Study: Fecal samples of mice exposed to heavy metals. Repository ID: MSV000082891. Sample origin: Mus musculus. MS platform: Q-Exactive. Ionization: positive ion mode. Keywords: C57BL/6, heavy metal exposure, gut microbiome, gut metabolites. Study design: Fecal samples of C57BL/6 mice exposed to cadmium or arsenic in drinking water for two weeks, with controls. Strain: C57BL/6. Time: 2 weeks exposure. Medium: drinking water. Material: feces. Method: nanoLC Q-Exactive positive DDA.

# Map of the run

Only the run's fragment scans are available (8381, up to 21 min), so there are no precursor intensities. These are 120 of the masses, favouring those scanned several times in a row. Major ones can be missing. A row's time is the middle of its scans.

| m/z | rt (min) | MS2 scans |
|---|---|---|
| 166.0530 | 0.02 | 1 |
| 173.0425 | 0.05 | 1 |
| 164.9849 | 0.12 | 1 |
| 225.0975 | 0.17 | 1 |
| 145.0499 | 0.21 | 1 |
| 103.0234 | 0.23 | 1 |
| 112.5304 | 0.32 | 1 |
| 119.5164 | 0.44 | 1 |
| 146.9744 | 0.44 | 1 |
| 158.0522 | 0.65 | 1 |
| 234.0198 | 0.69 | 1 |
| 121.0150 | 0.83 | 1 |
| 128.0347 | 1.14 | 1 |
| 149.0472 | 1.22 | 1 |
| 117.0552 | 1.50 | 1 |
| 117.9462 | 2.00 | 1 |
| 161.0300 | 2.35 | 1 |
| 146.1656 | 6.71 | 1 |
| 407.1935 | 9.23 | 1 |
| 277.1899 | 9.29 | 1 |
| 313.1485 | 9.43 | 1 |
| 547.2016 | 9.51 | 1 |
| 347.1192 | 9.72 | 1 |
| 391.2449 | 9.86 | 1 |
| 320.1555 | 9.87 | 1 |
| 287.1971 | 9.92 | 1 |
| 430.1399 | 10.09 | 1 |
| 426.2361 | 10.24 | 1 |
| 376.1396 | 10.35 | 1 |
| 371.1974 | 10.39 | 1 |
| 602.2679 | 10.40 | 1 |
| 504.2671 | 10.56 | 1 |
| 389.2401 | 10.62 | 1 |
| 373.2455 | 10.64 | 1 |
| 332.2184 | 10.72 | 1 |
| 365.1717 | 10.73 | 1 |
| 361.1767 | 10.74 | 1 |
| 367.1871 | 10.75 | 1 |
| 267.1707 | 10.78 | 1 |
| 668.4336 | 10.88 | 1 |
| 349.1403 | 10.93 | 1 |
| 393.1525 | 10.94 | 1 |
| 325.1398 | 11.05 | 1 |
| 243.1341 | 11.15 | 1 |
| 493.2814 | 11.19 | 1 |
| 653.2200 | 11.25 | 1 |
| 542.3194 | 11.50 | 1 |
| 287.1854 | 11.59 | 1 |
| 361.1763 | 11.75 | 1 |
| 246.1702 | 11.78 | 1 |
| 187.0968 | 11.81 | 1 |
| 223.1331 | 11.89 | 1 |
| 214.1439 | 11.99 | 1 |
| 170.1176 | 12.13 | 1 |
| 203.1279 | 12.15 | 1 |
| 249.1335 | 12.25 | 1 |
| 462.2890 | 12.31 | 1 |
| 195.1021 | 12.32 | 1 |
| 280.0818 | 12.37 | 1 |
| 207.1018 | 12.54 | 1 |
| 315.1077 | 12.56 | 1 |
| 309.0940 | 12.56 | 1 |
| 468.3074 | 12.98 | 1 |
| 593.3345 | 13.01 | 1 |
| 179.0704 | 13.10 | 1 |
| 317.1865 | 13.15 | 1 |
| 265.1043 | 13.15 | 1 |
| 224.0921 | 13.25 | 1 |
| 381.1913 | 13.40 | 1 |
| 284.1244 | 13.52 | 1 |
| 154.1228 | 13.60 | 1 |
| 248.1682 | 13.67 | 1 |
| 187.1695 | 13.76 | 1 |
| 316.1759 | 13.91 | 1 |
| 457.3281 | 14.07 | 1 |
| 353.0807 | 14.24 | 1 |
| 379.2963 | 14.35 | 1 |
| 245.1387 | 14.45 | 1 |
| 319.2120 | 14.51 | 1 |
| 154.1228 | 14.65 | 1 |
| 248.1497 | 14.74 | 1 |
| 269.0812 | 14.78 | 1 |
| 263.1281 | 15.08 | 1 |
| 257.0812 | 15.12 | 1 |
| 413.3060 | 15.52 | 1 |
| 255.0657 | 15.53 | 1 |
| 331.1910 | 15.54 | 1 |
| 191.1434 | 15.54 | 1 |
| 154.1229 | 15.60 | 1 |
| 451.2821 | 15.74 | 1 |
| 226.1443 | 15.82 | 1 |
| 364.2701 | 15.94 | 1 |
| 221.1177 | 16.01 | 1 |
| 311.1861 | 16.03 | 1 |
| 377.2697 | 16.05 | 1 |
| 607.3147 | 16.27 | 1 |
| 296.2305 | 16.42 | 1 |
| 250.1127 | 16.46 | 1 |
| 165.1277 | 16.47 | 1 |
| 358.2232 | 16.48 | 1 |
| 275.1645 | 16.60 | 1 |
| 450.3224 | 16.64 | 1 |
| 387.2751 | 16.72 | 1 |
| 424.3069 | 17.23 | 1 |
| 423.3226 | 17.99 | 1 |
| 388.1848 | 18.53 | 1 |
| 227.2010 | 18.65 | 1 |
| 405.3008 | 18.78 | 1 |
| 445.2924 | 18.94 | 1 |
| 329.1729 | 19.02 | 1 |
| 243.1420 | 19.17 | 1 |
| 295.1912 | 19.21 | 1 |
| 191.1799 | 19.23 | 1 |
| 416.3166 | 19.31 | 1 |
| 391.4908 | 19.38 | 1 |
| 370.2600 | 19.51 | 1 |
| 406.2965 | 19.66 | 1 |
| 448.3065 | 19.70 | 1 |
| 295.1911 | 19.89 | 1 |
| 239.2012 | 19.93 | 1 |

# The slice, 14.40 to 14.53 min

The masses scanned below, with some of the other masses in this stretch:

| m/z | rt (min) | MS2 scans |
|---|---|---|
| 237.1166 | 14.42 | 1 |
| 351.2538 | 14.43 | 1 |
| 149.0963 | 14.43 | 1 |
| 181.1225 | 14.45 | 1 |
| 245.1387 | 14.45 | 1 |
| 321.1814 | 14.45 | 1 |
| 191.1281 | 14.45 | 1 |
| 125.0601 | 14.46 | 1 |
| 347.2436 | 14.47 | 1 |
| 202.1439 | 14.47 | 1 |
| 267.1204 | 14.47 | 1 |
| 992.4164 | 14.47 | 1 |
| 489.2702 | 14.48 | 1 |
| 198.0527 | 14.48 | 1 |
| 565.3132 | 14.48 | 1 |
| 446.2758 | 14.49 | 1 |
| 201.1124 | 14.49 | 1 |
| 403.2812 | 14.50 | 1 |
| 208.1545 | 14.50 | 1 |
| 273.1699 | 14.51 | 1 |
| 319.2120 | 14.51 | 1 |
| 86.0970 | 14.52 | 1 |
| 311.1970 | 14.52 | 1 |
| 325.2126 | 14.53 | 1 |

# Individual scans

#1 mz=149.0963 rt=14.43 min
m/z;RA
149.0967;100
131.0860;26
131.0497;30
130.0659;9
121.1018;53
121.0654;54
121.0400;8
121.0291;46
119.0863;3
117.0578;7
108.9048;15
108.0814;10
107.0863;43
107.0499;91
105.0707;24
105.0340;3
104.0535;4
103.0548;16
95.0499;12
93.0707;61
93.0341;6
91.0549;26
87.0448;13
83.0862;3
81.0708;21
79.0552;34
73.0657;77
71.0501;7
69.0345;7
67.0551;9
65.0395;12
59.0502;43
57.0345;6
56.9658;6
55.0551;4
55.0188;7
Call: Composition C10H13O+; not identified further. (p = 1.00).
Annotated peaks:
- 55.0188 C3H3O+ (C7H10 lost)
- 55.0551 C4H7+ (C6H6O lost)
- 57.0345 C3H5O+ (C7H8 lost)
- 59.0502 C3H7O+ (C7H6 lost)
- 65.0395 C5H5+ (C5H8O lost)
- 67.0551 C5H7+ (C5H6O lost)
- 69.0345 C4H5O+ (C6H8 lost)
- 71.0501 C4H7O+ (C6H6 lost)
- 73.0657 C4H9O+ (C6H4 lost)
- 79.0552 C6H7+ (C4H6O lost)
- 81.0708 C6H9+ (C4H4O lost)
- 91.0549 C7H7+ (C3H6O lost)
- 93.0341 C6H5O+ (C4H8 lost)
- 93.0707 C7H9+ (C3H4O lost)
- 95.0499 C6H7O+ (C4H6 lost)
- 103.0548 C8H7+ (C2H6O lost)
- 105.0707 C8H9+ (C2H4O lost)
- 107.0499 C7H7O+ (C3H6 lost)
- 107.0863 C8H11+ (C2H2O lost)
- 121.0654 C8H9O+ (C2H4 lost)
- 121.1018 C9H13+ (CO lost)
- 131.0860 C10H11+ (H2O lost)
- 149.0967 C10H13O+ precursor

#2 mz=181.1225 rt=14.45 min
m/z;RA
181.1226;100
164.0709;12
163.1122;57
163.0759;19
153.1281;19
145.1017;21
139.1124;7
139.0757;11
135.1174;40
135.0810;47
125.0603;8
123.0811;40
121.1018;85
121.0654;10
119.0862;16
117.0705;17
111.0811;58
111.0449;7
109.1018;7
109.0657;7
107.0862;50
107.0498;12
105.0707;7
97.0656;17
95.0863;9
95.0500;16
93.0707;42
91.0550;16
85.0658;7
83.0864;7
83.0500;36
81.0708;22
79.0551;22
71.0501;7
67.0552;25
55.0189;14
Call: Composition C11H17O2+; not identified further. (p = 1.00).
Annotated peaks:
- 55.0189 C3H3O+
- 67.0552 C5H7+
- 71.0501 C4H7O+
- 79.0551 C6H7+
- 81.0708 C6H9+
- 83.0500 C5H7O+ (C6H10O lost)
- 83.0864 C6H11+ (C5H6O2 lost)
- 85.0658 C5H9O+ (C6H8O lost)
- 91.0550 C7H7+ (C4H10O2 lost)
- 93.0707 C7H9+ (C4H8O2 lost)
- 95.0500 C6H7O+ (C5H10O lost)
- 95.0863 C7H11+ (C4H6O2 lost)
- 97.0656 C6H9O+ (C5H8O lost)
- 105.0707 C8H9+ (C3H8O2 lost)
- 107.0498 C7H7O+ (C4H10O lost)
- 107.0862 C8H11+ (C3H6O2 lost)
- 109.0657 C7H9O+ (C4H8O lost)
- 109.1018 C8H13+ (C3H4O2 lost)
- 111.0449 C6H7O2+ (C5H10 lost)
- 111.0811 C7H11O+ (C4H6O lost)
- 117.0705 C9H9+
- 119.0862 C9H11+ (C2H6O2 lost)
- 121.0654 C8H9O+ (C3H8O lost)
- 121.1018 C9H13+ (C2H4O2 lost)
- 123.0811 C8H11O+ (C3H6O lost)
- 125.0603 C7H9O2+ (C4H8 lost)
- 135.0810 C9H11O+ (C2H6O lost)
- 135.1174 C10H15+ (CH2O2 lost)
- 139.0757 C8H11O2+ (C3H6 lost)
- 139.1124 C9H15O+ (C2H2O lost)
- 145.1017 C11H13+ (2 H2O lost)
- 153.1281 C10H17O+ (CO lost)
- 163.1122 C11H15O+ (H2O lost)
- 181.1226 C11H17O2+ precursor

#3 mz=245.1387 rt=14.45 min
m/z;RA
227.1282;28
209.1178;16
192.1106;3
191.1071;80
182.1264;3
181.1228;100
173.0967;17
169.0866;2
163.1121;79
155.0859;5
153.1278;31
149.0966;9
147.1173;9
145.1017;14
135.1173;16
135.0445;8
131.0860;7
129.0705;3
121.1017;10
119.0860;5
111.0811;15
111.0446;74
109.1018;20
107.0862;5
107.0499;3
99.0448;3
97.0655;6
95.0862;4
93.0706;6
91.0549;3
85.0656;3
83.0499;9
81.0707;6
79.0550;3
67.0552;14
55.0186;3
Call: Ion C12H21O5+, likely [M+H]+ of C12H20O5; structure open. (p = 0.98).
Structure candidates for C12H20O5 [M+H]+, most likely first:
- 0.18 4-Oxododecanedioic acid, O=C(O)CCCCCCCC(=O)CCC(=O)O
- 0.82 other
Annotated peaks:
- 67.0552 C5H7+
- 81.0707 C6H9+
- 83.0499 C5H7O+
- 93.0706 C7H9+
- 95.0862 C7H11+
- 97.0655 C6H9O+
- 107.0862 C8H11+
- 109.1018 C8H13+
- 111.0446 C6H7O2+
- 111.0811 C7H11O+
- 119.0860 C9H11+
- 121.1017 C9H13+
- 131.0860 C10H11+
- 135.1173 C10H15+
- 145.1017 C11H13+
- 147.1173 C11H15+
- 149.0966 C10H13O+
- 153.1278 C10H17O+ (C2H4O4 lost)
- 155.0859 C12H11+
- 163.1121 C11H15O+
- 173.0967 C12H13O+
- 181.1228 C11H17O2+ (CH2O2 + H2O lost)
- 191.1071 C12H15O2+ (3 H2O lost)
- 209.1178 C12H17O3+ (2 H2O lost)
- 227.1282 C12H19O4+ (H2O lost)

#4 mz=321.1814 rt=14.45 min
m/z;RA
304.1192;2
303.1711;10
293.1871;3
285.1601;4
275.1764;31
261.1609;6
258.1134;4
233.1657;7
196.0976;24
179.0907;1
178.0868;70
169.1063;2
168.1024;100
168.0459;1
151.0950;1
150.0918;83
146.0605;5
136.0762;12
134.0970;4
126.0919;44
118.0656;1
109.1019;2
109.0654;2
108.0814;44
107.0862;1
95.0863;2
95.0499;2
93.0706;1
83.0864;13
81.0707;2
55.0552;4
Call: Composition C17H25N2O4+; not identified further. (p = 1.00).
Annotated peaks:
- 55.0552 C4H7+
- 83.0864 C6H11+
- 108.0814 C7H10N+
- 126.0919 C7H12NO+
- 136.0762 C8H10NO+
- 146.0605 C9H8NO+
- 150.0918 C9H12NO+
- 168.1024 C9H14NO2+
- 178.0868 C10H12NO2+
- 196.0976 C10H14NO3+
- 233.1657 C14H21N2O+ (C3H4O3 lost)
- 261.1609 C15H21N2O2+ (C2H4O2 lost)
- 275.1764 C16H23N2O2+ (CH2O2 lost)
- 303.1711 C17H23N2O3+ (H2O lost)

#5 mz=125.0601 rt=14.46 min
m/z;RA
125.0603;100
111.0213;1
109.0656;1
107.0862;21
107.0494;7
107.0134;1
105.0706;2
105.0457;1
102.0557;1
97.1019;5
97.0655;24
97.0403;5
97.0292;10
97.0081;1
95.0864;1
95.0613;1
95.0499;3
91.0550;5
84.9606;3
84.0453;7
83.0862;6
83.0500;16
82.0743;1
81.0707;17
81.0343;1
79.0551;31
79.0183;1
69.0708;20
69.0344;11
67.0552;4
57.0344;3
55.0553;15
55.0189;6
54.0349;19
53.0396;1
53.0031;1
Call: Composition C7H9O2+; not identified further. (p = 1.00).
Annotated peaks:
- 55.0189 C3H3O+ (C4H6O lost)
- 55.0553 C4H7+ (C3H2O2 lost)
- 57.0344 C3H5O+ (C4H4O lost)
- 67.0552 C5H7+ (C2H2O2 lost)
- 69.0344 C4H5O+ (C3H4O lost)
- 69.0708 C5H9+ (C2O2 lost)
- 79.0551 C6H7+ (CH2O2 lost)
- 81.0707 C6H9+ (CO2 lost)
- 83.0500 C5H7O+ (C2H2O lost)
- 95.0499 C6H7O+ (CH2O lost)
- 97.0292 C5H5O2+ (C2H4 lost)
- 97.0655 C6H9O+ (CO lost)
- 107.0494 C7H7O+ (H2O lost)
- 125.0603 C7H9O2+ precursor

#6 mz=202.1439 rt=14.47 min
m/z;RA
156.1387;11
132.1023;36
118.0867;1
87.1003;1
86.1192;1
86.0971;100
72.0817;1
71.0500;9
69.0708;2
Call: Composition C10H20NO3+; not identified further. (p = 1.00). Class: Carboxylic acids and derivatives.
Annotated peaks:
- 71.0500 C4H7O+
- 86.0971 C5H12N+
- 132.1023 C6H14NO2+ (C4H6O lost)
- 156.1387 C9H18NO+ (CH2O2 lost)

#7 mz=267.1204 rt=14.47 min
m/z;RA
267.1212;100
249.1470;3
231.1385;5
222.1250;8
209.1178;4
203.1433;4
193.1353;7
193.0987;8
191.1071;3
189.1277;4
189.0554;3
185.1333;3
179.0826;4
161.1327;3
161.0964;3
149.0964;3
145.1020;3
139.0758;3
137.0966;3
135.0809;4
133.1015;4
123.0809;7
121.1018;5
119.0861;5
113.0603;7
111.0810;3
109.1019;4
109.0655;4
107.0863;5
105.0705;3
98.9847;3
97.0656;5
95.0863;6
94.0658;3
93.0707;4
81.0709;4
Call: Appears at about the same time as scan 3, and the two masses fit one molecule, C12H20O5, as [M+H]+ there and [M+Na]+ here. So this ion is probably C12H20NaO5+.
Annotated peaks:
- 81.0709 C6H9+
- 93.0707 C7H9+
- 95.0863 C7H11+
- 97.0656 C6H9O+
- 105.0705 C8H9+
- 107.0863 C8H11+
- 109.0655 C7H9O+
- 109.1019 C8H13+
- 111.0810 C7H11O+
- 113.0603 C6H9O2+
- 119.0861 C9H11+
- 121.1018 C9H13+
- 123.0809 C8H11O+
- 133.1015 C10H13+
- 135.0809 C9H11O+
- 137.0966 C9H13O+
- 139.0758 C8H11O2+
- 145.1020 C11H13+
- 149.0964 C10H13O+
- 161.0964 C11H13O+
- 191.1071 C12H15O2+
- 209.1178 C12H17O3+
- 267.1212 C12H20NaO5+ precursor

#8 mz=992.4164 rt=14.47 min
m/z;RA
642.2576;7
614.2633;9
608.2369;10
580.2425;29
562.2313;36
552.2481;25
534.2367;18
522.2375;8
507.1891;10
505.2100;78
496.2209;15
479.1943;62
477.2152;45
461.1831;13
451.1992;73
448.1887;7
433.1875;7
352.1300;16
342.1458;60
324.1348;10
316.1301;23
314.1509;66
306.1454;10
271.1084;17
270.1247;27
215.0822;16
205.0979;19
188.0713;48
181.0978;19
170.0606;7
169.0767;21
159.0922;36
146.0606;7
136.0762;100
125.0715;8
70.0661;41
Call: [M+H]+ of C50H57N9O13. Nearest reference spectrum Legumenin, CC(C)C1NC(=O)C2NC(=O)C(Cc3ccc(O)cc3)NC(=O)C3CCCN3C(=O)C3CC(Oc4ccc(cc4)CC(NC1=O)C(=O)NC(C(C)O)C(=O)NC(C(=O)O)Cc1cn2c2ccccc12)C(=O)N3; the fit is partial, so an isomer is as likely.
Annotated peaks:
- 70.0661 C4H8N+
- 136.0762 C8H10NO+
- 159.0922 C10H11N2+
- 169.0767 C11H9N2+
- 181.0978 C9H13N2O2+
- 188.0713 C11H10NO2+
- 205.0979 C11H13N2O2+
- 270.1247 C15H16N3O2+
- 314.1509 C17H20N3O3+
- 316.1301 C16H18N3O4+
- 342.1458 C18H20N3O4+

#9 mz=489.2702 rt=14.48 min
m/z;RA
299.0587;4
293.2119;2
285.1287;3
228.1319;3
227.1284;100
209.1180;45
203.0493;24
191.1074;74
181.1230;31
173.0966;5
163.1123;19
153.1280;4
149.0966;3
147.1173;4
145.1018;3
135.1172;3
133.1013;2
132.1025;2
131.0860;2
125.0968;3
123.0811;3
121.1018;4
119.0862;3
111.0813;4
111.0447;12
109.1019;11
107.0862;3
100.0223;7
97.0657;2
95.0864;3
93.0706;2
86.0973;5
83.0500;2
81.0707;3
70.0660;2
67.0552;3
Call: Elutes with scan 3, and the two masses fit one molecule, C12H20O5, as [M+H]+ there and [2M+H]+ here. So this ion is probably C24H41O10+.
Annotated peaks:
- 109.1019 C8H13+
- 111.0447 C6H7O2+
- 121.1018 C9H13+
- 147.1173 C11H15+
- 153.1280 C10H17O+
- 163.1123 C11H15O+
- 173.0966 C12H13O+
- 181.1230 C11H17O2+
- 191.1074 C12H15O2+
- 209.1180 C12H17O3+
- 227.1284 C12H19O4+

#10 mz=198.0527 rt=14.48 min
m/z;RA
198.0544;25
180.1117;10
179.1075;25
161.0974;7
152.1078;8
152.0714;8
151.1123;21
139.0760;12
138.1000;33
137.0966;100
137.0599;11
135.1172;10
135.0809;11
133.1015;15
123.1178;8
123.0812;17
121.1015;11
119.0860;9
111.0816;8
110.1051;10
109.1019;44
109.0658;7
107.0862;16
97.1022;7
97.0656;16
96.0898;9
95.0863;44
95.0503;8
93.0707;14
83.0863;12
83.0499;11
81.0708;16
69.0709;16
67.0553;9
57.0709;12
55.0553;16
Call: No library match. No confident formula. By mass alone: 95.0503 C6H7O+, 83.0499 C5H7O+.

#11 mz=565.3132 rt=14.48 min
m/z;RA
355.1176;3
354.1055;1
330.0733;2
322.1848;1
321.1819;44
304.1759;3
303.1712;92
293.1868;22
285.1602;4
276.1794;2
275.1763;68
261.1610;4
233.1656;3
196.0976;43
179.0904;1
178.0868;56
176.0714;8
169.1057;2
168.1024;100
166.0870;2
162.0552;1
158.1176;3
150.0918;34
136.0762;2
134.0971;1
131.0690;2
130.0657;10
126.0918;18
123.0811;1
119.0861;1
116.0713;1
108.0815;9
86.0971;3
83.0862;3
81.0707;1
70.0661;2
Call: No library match. Tentative formulas, best first: C29H45N2O9+ 0.41. By mass alone: 130.0657 C9H8N+, 126.0918 C7H12NO+, 108.0815 C7H10N+.

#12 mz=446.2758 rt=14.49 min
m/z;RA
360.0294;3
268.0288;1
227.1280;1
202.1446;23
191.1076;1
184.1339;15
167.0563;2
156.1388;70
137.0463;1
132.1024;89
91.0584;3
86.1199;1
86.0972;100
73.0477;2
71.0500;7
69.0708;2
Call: Composition C22H40NO8+; not identified further. (p = 0.90).
Annotated peaks:
- 71.0500 C4H7O+
- 86.0972 C5H12N+
- 132.1024 C6H14NO2+
- 156.1388 C9H18NO+
- 184.1339 C10H18NO2+
- 202.1446 C10H20NO3+

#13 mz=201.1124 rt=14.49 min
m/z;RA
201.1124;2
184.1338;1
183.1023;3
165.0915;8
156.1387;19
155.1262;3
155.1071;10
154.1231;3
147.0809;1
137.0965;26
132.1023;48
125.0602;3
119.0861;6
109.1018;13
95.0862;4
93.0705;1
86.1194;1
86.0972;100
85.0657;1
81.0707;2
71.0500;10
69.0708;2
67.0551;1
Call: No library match. No confident formula. Mass differences fit CH2O2 + H2O to 137.0965. By mass alone: 132.1023 C6H14NO2+, 109.1018 C8H13+, 71.0500 C4H7O+.

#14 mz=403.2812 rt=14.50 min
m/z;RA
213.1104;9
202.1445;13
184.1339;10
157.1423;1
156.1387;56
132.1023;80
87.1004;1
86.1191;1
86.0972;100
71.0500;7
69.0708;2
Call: Composition C20H39N2O6+; not identified further. (p = 0.99).
Structure candidates for C10H19NO3 [2M+H]+, most likely first:
- 0.21 C4:0 N-Acyl Leucine, CCCC(=O)NC(CC(C)C)C(=O)O
- 0.14 N-butyryl-isoleucine, CCCC(=O)NC(C(=O)O)C(C)CC
- 0.06 2-(butanoylamino)hexanoic acid, CCCCC(NC(=O)CCC)C(=O)O
- 0.59 other
Annotated peaks:
- 71.0500 C4H7O+
- 86.0972 C5H12N+
- 132.1023 C6H14NO2+
- 156.1387 C9H18NO+
- 184.1339 C10H18NO2+
- 202.1445 C10H20NO3+

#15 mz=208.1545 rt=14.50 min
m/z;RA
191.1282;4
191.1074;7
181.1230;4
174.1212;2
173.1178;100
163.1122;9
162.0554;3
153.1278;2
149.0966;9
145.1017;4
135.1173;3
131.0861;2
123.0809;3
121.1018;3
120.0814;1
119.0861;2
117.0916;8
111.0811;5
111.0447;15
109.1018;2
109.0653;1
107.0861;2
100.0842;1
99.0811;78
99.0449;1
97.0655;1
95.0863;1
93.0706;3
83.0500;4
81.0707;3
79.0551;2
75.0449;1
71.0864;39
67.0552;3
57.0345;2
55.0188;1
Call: Tentatively [(2R)-2,3-dihydroxypropyl] hexanoate, CCCCCC(=O)OCC(O)CO (C9H18O4, [M+NH4]+). (p = 0.52). Class: Glycerolipids.
Structure candidates for C9H18O4 [M+NH4]+, most likely first:
- 0.52 [(2R)-2,3-dihydroxypropyl] hexanoate, CCCCCC(=O)OCC(O)CO
- 0.48 other
Annotated peaks:
- 71.0864 C5H11+
- 83.0500 C5H7O+
- 99.0811 C6H11O+
- 111.0447 C6H7O2+
- 111.0811 C7H11O+
- 117.0916 C6H13O2+ (C3H9NO2 lost)
- 173.1178 C9H17O3+ (H2O + NH3 lost)
- 191.1282 C9H19O4+ (NH3 lost)

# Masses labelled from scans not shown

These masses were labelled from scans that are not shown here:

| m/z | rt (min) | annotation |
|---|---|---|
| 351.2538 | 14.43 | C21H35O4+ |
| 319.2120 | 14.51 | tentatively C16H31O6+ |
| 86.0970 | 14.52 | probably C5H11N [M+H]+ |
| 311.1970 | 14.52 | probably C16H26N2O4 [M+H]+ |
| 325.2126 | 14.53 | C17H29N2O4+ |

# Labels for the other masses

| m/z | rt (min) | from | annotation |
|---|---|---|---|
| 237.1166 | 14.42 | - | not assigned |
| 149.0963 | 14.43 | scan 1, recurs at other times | C10H13O+ (perhaps background, or a peak's tail) |
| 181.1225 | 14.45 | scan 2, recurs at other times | C11H17O2+ (perhaps background, or a peak's tail) |
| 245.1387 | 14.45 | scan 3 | probably C12H20O5 [M+H]+ |
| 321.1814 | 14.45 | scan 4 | C17H25N2O4+ |
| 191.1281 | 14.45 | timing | probably [M+H]+ of the molecule that gives 208.1545 (tentatively [(2R)-2,3-dihydroxypropyl] hexanoate) |
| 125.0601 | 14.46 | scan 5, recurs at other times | C7H9O2+ (perhaps background, or a peak's tail) |
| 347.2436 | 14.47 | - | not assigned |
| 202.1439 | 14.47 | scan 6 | C10H20NO3+ |
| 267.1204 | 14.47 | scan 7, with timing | probably [M+Na]+ of the molecule that gives 245.1387 (C12H20O5) |
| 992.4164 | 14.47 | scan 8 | tentatively Legumenin or an isomer, C50H57N9O13 [M+H]+ |
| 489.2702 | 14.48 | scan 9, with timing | probably [2M+H]+ of the molecule that gives 245.1387 (C12H20O5) |
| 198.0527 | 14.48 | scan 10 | not assigned |
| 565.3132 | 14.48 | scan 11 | not assigned |
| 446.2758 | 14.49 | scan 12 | C22H40NO8+ |
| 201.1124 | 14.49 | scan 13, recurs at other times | not assigned (perhaps background, or a peak's tail) |
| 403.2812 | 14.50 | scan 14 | C20H39N2O6+ |
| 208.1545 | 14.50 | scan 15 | tentatively [(2R)-2,3-dihydroxypropyl] hexanoate, C9H18O4 [M+NH4]+ |
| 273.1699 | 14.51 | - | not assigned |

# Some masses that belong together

- At 14.45 min, 3 masses probably come from one molecule, C12H20O5: 245.1387 [M+H]+, 267.1204 [M+Na]+ and 489.2702 [2M+H]+.
- At 14.50 min, 2 masses probably come from one molecule, tentatively [(2R)-2,3-dihydroxypropyl] hexanoate (C9H18O4): 208.1545 [M+NH4]+ and 191.1281 [M+H]+.